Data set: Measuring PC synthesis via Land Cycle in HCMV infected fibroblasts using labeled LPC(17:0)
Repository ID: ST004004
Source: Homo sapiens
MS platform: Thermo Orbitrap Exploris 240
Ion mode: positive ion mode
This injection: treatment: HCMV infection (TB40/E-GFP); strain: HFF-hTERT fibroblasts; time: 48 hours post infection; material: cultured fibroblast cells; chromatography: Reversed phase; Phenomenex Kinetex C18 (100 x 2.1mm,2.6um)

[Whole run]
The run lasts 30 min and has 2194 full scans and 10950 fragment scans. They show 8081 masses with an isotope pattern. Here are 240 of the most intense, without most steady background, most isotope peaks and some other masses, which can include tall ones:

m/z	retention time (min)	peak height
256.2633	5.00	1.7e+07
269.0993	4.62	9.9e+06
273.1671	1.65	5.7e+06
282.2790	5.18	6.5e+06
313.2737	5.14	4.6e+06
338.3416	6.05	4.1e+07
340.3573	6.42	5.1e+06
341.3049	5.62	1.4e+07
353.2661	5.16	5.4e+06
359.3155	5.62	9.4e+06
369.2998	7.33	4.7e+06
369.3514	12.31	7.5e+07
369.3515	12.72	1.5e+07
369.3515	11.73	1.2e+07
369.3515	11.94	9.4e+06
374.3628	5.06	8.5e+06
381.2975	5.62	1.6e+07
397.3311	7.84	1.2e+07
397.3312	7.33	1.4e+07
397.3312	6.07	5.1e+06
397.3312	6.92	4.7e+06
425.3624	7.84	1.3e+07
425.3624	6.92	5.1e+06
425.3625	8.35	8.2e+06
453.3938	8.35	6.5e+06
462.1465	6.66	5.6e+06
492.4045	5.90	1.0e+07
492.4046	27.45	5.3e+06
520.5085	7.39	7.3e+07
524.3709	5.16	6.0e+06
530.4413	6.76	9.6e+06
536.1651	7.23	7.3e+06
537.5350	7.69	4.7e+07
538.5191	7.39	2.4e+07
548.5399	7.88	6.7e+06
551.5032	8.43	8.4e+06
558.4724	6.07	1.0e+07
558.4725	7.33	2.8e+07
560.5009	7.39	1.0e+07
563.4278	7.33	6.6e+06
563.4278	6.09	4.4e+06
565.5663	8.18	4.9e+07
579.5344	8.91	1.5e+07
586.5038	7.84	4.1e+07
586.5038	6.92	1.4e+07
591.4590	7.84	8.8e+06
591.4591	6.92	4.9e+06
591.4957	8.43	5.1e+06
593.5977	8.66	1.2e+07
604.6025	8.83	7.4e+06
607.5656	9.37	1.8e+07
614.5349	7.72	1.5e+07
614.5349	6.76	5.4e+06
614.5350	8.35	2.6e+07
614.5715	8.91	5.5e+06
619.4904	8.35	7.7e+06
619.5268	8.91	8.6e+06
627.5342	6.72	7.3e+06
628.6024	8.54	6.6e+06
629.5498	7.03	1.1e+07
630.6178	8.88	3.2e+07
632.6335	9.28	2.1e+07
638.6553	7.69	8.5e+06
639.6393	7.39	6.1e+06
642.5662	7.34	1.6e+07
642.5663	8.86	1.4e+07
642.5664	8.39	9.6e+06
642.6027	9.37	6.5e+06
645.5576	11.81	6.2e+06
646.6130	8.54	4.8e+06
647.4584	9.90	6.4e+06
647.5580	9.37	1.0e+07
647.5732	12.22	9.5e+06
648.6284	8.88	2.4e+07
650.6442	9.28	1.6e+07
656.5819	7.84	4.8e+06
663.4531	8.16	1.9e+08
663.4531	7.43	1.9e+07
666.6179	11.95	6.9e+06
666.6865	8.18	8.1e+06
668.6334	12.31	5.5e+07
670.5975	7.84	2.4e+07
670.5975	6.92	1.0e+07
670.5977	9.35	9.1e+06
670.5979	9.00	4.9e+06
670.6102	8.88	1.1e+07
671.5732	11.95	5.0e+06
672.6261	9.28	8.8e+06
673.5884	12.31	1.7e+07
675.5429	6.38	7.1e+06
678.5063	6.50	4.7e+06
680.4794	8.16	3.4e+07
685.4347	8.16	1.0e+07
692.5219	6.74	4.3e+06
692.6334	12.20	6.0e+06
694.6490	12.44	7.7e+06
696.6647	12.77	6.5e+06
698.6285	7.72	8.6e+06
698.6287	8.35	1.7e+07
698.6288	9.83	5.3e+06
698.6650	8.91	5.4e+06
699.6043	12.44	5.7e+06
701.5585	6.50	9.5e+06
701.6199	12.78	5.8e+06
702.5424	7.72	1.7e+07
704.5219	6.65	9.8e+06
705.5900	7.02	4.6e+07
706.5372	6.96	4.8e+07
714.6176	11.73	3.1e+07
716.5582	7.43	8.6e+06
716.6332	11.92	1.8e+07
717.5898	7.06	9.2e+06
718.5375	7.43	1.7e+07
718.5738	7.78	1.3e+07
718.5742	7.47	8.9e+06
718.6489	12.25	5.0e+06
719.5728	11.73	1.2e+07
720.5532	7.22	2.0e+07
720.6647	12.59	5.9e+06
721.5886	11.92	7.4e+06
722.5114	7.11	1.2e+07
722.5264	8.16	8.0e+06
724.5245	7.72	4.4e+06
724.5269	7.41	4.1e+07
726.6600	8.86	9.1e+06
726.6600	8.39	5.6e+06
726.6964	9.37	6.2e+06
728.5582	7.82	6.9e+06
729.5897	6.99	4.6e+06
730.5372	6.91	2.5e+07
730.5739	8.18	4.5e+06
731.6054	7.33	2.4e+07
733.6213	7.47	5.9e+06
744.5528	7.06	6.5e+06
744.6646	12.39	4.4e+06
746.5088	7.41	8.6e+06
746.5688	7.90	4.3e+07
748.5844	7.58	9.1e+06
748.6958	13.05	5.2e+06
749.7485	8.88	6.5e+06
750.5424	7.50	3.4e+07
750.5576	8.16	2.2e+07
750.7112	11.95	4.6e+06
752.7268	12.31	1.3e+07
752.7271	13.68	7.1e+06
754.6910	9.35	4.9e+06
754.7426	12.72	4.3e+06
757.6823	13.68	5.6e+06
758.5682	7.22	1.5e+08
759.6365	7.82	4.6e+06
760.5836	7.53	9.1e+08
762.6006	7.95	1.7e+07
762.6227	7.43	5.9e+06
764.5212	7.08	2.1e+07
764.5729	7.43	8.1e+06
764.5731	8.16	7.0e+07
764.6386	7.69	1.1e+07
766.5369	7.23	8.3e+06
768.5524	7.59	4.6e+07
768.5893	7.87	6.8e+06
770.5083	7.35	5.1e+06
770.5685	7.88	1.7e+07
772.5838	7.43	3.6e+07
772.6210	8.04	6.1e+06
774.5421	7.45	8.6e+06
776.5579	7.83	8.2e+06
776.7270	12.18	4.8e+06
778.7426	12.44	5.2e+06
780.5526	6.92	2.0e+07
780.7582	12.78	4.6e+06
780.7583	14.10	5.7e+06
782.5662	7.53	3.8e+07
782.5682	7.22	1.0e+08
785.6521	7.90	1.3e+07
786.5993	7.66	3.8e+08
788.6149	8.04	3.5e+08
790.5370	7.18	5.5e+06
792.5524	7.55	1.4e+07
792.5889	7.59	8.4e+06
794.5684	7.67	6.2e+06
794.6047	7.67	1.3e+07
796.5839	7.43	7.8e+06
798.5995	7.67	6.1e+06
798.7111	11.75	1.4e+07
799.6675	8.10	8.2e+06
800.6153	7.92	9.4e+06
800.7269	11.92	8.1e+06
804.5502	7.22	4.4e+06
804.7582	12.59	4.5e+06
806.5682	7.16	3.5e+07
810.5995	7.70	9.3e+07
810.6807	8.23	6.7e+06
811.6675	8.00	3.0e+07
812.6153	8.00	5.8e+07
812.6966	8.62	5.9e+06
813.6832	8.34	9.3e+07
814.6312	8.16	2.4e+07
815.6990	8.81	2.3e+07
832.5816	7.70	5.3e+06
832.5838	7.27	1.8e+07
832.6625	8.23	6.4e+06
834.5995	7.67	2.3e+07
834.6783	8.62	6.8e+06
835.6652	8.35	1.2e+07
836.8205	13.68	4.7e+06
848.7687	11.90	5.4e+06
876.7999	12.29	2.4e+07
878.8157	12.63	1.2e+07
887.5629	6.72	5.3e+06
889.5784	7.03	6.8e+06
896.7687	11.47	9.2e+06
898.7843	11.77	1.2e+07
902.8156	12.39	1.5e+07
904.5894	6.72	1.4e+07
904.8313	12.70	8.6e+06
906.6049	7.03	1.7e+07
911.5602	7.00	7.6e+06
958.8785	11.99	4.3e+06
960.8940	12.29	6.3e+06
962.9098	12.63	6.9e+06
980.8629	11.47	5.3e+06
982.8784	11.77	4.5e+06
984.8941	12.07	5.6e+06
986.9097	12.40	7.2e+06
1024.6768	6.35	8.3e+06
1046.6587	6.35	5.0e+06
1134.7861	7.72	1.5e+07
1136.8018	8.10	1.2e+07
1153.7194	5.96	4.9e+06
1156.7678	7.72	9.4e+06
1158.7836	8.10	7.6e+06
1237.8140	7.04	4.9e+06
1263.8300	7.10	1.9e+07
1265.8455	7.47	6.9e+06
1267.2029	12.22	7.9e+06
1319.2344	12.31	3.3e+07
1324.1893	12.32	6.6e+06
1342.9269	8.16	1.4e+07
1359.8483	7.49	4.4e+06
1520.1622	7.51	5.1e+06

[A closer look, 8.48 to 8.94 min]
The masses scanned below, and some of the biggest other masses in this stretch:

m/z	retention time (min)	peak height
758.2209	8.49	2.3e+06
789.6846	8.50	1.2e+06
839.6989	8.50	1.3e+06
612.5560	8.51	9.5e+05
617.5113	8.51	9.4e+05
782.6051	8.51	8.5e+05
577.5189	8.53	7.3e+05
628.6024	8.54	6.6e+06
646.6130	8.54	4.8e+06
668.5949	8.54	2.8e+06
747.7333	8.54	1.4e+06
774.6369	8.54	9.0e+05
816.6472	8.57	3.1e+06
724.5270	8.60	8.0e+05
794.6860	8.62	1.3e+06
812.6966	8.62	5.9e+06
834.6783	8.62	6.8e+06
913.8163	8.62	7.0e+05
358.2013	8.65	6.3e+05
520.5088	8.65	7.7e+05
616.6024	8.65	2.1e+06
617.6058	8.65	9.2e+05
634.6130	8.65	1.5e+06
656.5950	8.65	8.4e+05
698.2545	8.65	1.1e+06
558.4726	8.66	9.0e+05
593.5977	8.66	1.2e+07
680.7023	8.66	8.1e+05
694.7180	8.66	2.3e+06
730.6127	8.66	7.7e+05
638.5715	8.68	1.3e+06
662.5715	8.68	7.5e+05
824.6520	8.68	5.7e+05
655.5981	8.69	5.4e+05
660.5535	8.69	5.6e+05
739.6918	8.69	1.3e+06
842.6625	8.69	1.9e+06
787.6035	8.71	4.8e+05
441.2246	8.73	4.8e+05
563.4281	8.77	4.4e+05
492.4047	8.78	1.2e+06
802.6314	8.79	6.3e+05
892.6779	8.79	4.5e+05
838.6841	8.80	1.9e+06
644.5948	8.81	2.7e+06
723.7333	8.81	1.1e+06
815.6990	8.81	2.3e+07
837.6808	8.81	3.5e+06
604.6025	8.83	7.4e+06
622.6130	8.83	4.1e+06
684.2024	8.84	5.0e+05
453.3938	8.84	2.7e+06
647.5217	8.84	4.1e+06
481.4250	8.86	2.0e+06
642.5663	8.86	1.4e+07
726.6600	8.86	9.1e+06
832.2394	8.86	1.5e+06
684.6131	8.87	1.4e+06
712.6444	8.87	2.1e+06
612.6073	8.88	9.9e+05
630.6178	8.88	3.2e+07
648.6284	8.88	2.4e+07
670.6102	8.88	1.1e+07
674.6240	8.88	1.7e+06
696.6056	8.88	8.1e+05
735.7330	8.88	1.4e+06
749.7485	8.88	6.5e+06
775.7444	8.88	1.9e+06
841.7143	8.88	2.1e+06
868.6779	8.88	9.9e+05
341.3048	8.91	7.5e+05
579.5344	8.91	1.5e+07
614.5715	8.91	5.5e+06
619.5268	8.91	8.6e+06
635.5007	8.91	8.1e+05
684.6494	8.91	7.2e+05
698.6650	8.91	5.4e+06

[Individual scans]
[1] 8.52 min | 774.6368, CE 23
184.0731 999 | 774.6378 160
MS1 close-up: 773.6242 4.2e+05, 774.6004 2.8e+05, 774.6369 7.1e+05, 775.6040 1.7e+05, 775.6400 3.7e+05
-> Lipid PC O-36:1 (C44H88NO7P, [M+H]+); chains and positions are not fixed. Estimated probability 0.99.
Peak assignments: 774.6378: C44H89NO7P+ (precursor) | 184.0731: C5H15NO4P+

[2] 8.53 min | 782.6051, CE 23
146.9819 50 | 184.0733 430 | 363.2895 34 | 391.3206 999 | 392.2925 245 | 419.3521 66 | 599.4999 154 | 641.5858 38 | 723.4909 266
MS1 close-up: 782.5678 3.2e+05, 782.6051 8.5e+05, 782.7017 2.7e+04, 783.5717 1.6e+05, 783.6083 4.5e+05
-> The ion is C45H85NO7P+. Estimated probability 1.00. Class: Glycerophospholipids.
Peak assignments: 419.3521: C27H47O3+ | 392.2925: C20H43NO4P+ | 391.3206: C25H43O3+ | 184.0733: C5H15NO4P+

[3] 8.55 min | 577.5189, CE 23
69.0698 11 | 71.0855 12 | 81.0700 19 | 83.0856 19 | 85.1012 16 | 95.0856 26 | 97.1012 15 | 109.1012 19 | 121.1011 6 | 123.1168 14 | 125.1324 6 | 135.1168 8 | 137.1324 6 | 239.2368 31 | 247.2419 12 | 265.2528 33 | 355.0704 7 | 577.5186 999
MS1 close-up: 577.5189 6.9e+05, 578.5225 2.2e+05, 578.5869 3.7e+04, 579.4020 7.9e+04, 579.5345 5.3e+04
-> Likely formula C37H70O5 ([M+H-H2O]+, ion C37H69O4+). Estimated probability 0.94. Class: Glycerolipids.
Peak assignments: 577.5186: C37H69O4+ (precursor) | 265.2528: C18H33O+ | 247.2419: C18H31+ | 239.2368: C16H31O+ | 137.1324: C10H17+ | 135.1168: C10H15+ | 125.1324: C9H17+ | 123.1168: C9H15+ | 121.1011: C9H13+ | 109.1012: C8H13+ | 97.1012: C7H13+ | 95.0856: C7H11+ | 85.1012: C6H13+ | 83.0856: C6H11+ | 81.0700: C6H9+ | 71.0855: C5H11+ | 69.0698: C5H9+

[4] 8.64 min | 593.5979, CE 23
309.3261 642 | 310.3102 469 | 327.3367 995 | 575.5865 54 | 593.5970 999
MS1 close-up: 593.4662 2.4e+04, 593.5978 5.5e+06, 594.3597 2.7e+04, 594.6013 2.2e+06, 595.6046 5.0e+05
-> The ion is C38H77N2O2+. Estimated probability 1.00. Class: Fatty Acyls.
Peak assignments: 593.5970: C38H77N2O2+ (precursor) | 575.5865: C38H75N2O+ (loss of H2O) | 327.3367: C20H43N2O+ | 310.3102: C20H40NO+ | 309.3261: C20H41N2+

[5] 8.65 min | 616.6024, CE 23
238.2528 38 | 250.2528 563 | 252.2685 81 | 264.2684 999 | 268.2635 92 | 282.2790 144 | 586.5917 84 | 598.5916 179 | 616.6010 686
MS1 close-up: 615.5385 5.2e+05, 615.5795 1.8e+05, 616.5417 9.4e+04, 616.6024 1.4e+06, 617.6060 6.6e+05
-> The ion is C41H78NO2+. Estimated probability 0.99.
Peak assignments: 616.6010: C41H78NO2+ (precursor) | 598.5916: C41H76NO+ (loss of H2O) | 586.5917: C40H76NO+ (loss of CH2O) | 282.2790: C18H36NO+ | 268.2635: C17H34NO+ | 264.2684: C18H34N+ | 252.2685: C17H34N+ | 250.2528: C17H32N+

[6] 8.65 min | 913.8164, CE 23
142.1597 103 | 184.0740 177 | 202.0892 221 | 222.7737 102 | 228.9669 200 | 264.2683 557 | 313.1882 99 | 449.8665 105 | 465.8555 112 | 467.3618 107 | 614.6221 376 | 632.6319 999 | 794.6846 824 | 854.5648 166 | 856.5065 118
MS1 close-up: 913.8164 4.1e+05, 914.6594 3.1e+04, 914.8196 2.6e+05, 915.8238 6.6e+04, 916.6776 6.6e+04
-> Tentatively the lipid HexCer 48:1;O2 (C54H105NO8, [M+NH4]+).

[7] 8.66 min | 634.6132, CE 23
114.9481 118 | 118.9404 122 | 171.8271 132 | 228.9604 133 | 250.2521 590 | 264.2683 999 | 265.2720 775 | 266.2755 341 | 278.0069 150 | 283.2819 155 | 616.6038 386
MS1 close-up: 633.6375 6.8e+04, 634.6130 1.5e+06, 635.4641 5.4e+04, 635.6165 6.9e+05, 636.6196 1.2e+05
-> Tentatively the lipid Cer 41:2;O2 (C41H79NO3, [M+H]+). A better scan would help confirm this. Estimated probability 0.50.
Peak assignments: 616.6038: C41H78NO2+ (loss of H2O) | 264.2683: C18H34N+ | 250.2521: C17H32N+

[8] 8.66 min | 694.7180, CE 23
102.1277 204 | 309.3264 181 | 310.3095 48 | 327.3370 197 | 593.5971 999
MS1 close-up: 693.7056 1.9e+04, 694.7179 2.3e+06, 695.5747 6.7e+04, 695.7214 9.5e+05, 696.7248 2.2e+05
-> Formula candidates: C44H92N3O2+ 0.59. Assuming C44H92N3O2+: fragments: 593.5971 C38H77N2O2+, 327.3370 C20H43N2O+, 310.3095 C20H40NO+, 309.3264 C20H41N2+, 102.1277 C6H16N+.

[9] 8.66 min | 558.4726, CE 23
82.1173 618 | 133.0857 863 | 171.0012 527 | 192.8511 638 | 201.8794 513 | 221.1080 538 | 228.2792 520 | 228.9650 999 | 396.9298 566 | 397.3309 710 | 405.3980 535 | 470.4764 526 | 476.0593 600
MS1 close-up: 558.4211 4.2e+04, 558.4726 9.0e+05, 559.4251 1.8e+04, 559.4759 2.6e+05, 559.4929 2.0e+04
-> Best ion formula, uncertain: C32H64NO6+. A better scan would help confirm this. Much of the strong signal is not assigned to this ion.

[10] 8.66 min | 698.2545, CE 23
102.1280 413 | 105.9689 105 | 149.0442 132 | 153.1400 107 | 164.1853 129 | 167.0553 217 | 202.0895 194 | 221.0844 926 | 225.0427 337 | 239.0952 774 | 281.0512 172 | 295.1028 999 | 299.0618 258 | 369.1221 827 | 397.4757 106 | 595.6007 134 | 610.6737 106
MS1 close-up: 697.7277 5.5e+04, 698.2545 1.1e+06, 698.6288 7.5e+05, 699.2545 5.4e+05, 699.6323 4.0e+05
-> No annotation.

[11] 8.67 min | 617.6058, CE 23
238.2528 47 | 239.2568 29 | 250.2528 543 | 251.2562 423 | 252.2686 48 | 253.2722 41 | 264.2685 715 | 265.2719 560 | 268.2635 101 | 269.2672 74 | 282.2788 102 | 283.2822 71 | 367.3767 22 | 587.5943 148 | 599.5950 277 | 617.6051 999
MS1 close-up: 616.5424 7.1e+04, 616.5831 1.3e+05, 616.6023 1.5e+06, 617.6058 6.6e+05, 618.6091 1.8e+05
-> The ion is C41H78NO2+. What was isolated is the M+1 isotope of that ion.

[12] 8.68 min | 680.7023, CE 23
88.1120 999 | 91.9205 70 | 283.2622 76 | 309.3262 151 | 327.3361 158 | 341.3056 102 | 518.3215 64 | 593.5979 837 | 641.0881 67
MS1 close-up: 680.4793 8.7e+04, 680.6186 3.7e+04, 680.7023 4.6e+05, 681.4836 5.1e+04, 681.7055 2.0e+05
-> Formula candidates: C43H90N3O2+ 0.69. Assuming C43H90N3O2+: assigned ions: 593.5979 C38H77N2O2+, 327.3361 C20H43N2O+, 309.3262 C20H41N2+, 283.2622 C18H35O2+, 88.1120 C5H14N+.

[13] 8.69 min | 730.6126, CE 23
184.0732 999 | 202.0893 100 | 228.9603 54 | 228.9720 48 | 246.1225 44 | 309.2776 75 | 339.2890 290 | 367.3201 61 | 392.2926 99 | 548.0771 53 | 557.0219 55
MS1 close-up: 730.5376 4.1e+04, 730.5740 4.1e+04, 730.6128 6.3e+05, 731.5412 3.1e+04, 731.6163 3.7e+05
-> Best ion formula, uncertain: C42H85NO6P+. This ion alone may not settle the call. Estimated probability 0.51.
Peak assignments: 392.2926: C20H43NO4P+ | 367.3201: C23H43O3+ | 339.2890: C21H39O3+ | 184.0732: C5H15NO4P+

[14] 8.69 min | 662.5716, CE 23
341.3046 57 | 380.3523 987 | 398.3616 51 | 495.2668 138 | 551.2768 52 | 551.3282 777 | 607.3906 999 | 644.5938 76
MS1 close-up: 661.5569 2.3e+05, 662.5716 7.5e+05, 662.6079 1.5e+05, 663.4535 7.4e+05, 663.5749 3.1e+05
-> The ion is C41H76NO5+.

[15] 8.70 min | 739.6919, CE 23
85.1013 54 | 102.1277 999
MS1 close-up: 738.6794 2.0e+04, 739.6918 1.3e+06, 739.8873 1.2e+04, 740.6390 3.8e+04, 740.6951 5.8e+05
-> Best ion formula, uncertain: C45H91N2O5+. This ion alone may not settle the call. Estimated probability 0.72.
Peak assignments: 102.1277: C6H16N+ | 85.1013: C6H13+

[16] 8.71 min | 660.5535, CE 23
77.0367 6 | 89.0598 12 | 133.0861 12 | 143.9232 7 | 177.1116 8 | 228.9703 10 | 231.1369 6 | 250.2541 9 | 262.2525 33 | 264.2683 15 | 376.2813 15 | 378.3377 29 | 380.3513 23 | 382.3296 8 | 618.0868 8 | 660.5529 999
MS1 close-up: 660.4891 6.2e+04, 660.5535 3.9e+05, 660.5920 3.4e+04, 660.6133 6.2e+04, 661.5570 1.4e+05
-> The ion is C39H75NNaO5+. This ion alone may not settle the call. Estimated probability 0.95.
Peak assignments: 660.5529: C39H75NNaO5+ (precursor) | 382.3296: C21H45NNaO3+ | 380.3513: C24H46NO2+ | 378.3377: C24H44NO2+ | 376.2813: C21H39NNaO3+ | 264.2683: C18H34N+ | 262.2525: C18H32N+ | 231.1369: C15H19O2+

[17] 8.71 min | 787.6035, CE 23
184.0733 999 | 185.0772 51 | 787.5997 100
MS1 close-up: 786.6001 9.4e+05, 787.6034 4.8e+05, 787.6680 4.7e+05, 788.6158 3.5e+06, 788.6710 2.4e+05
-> The ion is C44H85NO8P+. What was isolated is the M+1 isotope of that ion. Estimated probability 0.98. The spectrum may be mixed.

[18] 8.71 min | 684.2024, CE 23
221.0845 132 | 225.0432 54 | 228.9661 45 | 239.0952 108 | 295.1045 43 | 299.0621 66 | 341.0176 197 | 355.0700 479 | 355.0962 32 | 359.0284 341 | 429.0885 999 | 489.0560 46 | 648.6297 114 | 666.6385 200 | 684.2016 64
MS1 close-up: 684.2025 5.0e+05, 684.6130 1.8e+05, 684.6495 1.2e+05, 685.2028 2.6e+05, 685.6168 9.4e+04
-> Reads as siloxane background ion. Estimated probability 0.95.

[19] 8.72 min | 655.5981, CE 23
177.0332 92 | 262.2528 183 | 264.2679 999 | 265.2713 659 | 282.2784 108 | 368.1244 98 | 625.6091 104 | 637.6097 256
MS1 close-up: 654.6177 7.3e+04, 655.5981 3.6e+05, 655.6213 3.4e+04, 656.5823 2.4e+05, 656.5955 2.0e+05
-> Elutes with scan 16, and the two masses fit one molecule, C39H75NO5, as [M+Na]+ there and [M+NH4]+ here. The ion is then C39H79N2O5+.
Peak assignments: 282.2784: C18H36NO+ | 264.2679: C18H34N+ | 262.2528: C18H32N+

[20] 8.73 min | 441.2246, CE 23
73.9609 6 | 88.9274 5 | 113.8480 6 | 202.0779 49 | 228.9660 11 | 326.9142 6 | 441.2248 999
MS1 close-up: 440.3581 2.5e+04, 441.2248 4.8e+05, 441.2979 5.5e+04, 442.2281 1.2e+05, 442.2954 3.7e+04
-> Best ion formula, uncertain: C24H34NaO6+. This ion alone may not settle the call. Estimated probability 0.71.
Peak assignments: 441.2248: C24H34NaO6+ (precursor) | 202.0779: C16H10+•

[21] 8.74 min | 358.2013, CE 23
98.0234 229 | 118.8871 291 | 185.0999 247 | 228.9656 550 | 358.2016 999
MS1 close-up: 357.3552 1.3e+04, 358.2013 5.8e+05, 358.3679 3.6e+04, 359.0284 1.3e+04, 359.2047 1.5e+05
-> Best ion formula, uncertain: C21H28NO4+. A better scan would help confirm this.

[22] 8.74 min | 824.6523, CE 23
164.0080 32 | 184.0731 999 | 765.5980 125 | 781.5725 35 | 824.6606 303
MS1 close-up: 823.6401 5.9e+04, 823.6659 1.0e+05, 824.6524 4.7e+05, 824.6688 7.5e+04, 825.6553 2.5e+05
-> Level 3: PC O-40:4 | C48H90NO7P | [M+H]+.
Peak assignments: 824.6606: C48H91NO7P+ (precursor) | 184.0731: C5H15NO4P+

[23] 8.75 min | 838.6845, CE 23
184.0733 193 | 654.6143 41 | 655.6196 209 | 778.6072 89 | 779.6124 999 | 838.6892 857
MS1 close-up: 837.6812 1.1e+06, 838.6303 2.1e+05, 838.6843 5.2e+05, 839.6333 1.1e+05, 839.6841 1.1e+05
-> The ion is C47H95N2NaO6P+. What was isolated is the M+1 isotope of that ion.

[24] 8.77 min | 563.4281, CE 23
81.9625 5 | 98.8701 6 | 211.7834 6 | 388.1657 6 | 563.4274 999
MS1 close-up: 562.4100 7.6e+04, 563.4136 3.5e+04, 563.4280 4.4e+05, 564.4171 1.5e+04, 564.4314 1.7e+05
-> Best ion formula, uncertain: C32H60NaO6+. A better scan would help confirm this.

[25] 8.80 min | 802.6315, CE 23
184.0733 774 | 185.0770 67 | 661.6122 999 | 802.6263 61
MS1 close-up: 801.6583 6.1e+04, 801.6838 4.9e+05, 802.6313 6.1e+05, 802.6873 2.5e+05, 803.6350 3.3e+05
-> The ion is C45H89NO8P+. Estimated probability 0.99. Class: Glycerophospholipids.
Peak assignments: 802.6263: C45H89NO8P+ (precursor) | 661.6122: C43H81O4+ | 184.0733: C5H15NO4P+

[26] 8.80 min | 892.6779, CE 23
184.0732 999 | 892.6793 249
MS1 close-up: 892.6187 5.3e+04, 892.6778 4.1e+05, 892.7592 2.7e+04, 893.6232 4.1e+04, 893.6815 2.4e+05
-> PC 44:5, C52H94NO8P, [M+H]+; phosphatidylcholine by its class-specific fragments.
Peak assignments: 892.6793: C52H95NO8P+ (precursor) | 184.0732: C5H15NO4P+

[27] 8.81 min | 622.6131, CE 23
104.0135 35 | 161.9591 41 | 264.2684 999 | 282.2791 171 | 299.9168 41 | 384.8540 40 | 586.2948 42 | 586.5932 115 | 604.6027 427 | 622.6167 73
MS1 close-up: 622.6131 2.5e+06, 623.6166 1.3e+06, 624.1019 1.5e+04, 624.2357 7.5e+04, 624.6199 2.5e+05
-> Fragments are those of a ceramide. Mass fits Cer 18:1;O2/22:0, C40H79NO3, as [M+H]+. Double-bond positions are not determined.
Peak assignments: 622.6167: C40H80NO3+ (precursor) | 604.6027: C40H78NO2+ (loss of H2O) | 586.5932: C40H76NO+ (loss of 2 H2O) | 282.2791: C18H36NO+ | 264.2684: C18H34N+

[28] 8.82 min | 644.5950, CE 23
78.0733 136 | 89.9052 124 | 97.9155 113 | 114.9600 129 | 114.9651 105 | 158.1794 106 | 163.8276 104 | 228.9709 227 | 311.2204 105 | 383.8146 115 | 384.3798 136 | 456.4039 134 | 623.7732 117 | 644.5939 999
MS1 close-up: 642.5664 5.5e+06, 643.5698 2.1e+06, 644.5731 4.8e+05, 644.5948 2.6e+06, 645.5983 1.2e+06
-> Elutes with scan 27, and the two masses fit one molecule, C40H79NO3, as [M+H]+ there and [M+Na]+ here. So this ion is probably C40H79NNaO3+.

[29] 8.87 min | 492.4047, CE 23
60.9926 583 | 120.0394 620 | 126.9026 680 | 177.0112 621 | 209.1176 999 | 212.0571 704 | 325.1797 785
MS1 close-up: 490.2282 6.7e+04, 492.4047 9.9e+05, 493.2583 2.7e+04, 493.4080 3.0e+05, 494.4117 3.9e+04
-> Best ion formula, uncertain: C30H54NO4+. A better scan would help confirm this. Much of the strong signal is not assigned to this ion.

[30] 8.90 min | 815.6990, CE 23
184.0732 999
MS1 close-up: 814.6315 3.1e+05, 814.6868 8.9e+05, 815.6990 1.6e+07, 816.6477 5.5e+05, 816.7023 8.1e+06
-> Likely formula C47H95N2O6P ([M+H]+, ion C47H96N2O6P+). Estimated probability 0.89. Class: Sphingolipids.
Peak assignments: 184.0732: C5H15NO4P+

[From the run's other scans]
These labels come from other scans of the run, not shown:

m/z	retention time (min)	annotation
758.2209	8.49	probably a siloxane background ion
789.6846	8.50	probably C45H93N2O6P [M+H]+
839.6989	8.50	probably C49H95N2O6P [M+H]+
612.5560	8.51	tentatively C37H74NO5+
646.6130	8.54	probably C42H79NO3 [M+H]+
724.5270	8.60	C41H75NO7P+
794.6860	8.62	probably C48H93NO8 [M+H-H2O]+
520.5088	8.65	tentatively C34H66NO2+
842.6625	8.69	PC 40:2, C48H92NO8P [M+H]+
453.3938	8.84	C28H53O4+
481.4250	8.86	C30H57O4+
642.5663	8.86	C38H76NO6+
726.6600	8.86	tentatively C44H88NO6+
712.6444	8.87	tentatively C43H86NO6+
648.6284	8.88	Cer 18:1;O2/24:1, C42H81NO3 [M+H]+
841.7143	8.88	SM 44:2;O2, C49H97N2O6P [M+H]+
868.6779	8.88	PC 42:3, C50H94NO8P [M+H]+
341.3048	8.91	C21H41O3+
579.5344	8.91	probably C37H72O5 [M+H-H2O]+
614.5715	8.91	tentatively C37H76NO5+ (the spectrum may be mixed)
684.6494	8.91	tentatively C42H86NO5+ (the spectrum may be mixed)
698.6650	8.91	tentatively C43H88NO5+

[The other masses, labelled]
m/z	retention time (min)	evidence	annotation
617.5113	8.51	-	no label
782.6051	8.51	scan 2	C45H85NO7P+
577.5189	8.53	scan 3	probably C37H70O5 [M+H-H2O]+
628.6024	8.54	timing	probably [M+H-H2O]+ of the molecule that gives 646.6130 (C42H79NO3)
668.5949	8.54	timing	probably [M+Na]+ of the molecule that gives 646.6130 (C42H79NO3)
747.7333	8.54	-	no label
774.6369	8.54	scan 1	PC O-36:1, C44H88NO7P [M+H]+
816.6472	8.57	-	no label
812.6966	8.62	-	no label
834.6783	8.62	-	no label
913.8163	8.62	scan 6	tentatively HexCer 48:1;O2, C54H105NO8 [M+NH4]+
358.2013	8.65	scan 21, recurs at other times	tentatively C21H28NO4+ (perhaps background, or a peak's tail)
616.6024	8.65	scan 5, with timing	probably [M+H-H2O]+ of the molecule that gives 634.6130 (tentatively Cer 41:2;O2)
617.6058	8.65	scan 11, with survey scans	probably an isotope peak of 616.6024
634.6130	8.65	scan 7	tentatively Cer 41:2;O2, C41H79NO3 [M+H]+
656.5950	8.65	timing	probably [M+Na]+ of the molecule that gives 634.6130 (tentatively Cer 41:2;O2)
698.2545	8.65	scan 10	no label
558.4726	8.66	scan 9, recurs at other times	tentatively C32H64NO6+ (the spectrum may be mixed) (perhaps background, or a peak's tail)
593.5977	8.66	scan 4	C38H77N2O2+
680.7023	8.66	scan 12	no label
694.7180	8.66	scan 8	no label
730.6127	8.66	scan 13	tentatively C42H85NO6P+
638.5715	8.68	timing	probably [M+H]+ of the molecule that gives 660.5535 (C39H75NO5)
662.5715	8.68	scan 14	probably C41H76NO5+
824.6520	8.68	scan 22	PC O-40:4, C48H90NO7P [M+H]+
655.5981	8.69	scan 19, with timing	probably [M+NH4]+ of the molecule that gives 660.5535 (C39H75NO5)
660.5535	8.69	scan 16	probably C39H75NNaO5+, which with 638.5715 and 655.5981 fits [M+Na]+ of C39H75NO5
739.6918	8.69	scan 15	tentatively C45H91N2O5+
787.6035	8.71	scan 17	perhaps an isotope peak of C44H85NO8P+
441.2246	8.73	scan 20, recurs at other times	tentatively C24H34NaO6+ (perhaps background, or a peak's tail)
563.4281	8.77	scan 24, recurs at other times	tentatively C32H60NaO6+ (perhaps background, or a peak's tail)
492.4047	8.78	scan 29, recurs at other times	tentatively C30H54NO4+ (the spectrum may be mixed) (perhaps background, or a peak's tail)
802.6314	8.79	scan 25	C45H89NO8P+
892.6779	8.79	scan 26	PC 44:5, C52H94NO8P [M+H]+
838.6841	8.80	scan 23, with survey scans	probably an isotope peak of 837.6808
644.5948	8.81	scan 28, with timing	probably [M+Na]+ of the molecule that gives 622.6130 (Cer 18:1;O2/22:0)
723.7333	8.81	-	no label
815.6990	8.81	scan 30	probably C47H95N2O6P [M+H]+
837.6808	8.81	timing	probably [M+Na]+ of the molecule that gives 815.6990 (C47H95N2O6P)
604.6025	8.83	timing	probably [M+H-H2O]+ of the molecule that gives 622.6130 (Cer 18:1;O2/22:0)
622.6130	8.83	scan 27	Cer 18:1;O2/22:0, C40H79NO3 [M+H]+
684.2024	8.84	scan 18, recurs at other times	probably a siloxane background ion (perhaps background, or a peak's tail)
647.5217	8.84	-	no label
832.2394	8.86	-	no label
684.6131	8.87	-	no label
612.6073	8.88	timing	probably [M+H-2H2O]+ of the molecule that gives 648.6284 (Cer 18:1;O2/24:1)
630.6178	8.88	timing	probably [M+H-H2O]+ of the molecule that gives 648.6284 (Cer 18:1;O2/24:1)
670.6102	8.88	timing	probably [M+Na]+ of the molecule that gives 648.6284 (Cer 18:1;O2/24:1)
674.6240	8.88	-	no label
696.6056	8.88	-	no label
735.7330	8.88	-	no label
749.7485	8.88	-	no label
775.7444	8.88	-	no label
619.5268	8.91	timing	probably [M+Na]+ of the molecule that gives 614.5715 (tentatively C37H72O5)
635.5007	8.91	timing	probably [M+K]+ of the molecule that gives 614.5715 (tentatively C37H72O5)

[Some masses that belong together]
- At 8.54 min, 3 masses probably come from one molecule, C42H79NO3: 646.6130 [M+H]+, 668.5949 [M+Na]+ and 628.6024 [M+H-H2O]+.
- At 8.65 min, 3 masses probably come from one molecule, tentatively Cer 41:2;O2 (C41H79NO3): 634.6130 [M+H]+, 656.5950 [M+Na]+ and 616.6024 [M+H-H2O]+.
- At 8.69 min, 3 masses probably come from one molecule, C39H75NO5: 660.5535 [M+Na]+, 638.5715 [M+H]+ and 655.5981 [M+NH4]+.
- At 8.81 min, 2 masses probably come from one molecule, C47H95N2O6P: 815.6990 [M+H]+ and 837.6808 [M+Na]+.
- At 8.83 min, 3 masses probably come from one molecule, Cer 18:1;O2/22:0 (C40H79NO3): 622.6130 [M+H]+, 644.5948 [M+Na]+ and 604.6025 [M+H-H2O]+.
- At 8.88 min, 4 masses probably come from one molecule, Cer 18:1;O2/24:1 (C42H81NO3): 648.6284 [M+H]+, 670.6102 [M+Na]+, 630.6178 [M+H-H2O]+ and 612.6073 [M+H-2H2O]+.
- At 8.91 min, 3 masses probably come from one molecule, C37H72O5: 614.5715 [M+NH4]+, 619.5268 [M+Na]+ and 635.5007 [M+K]+.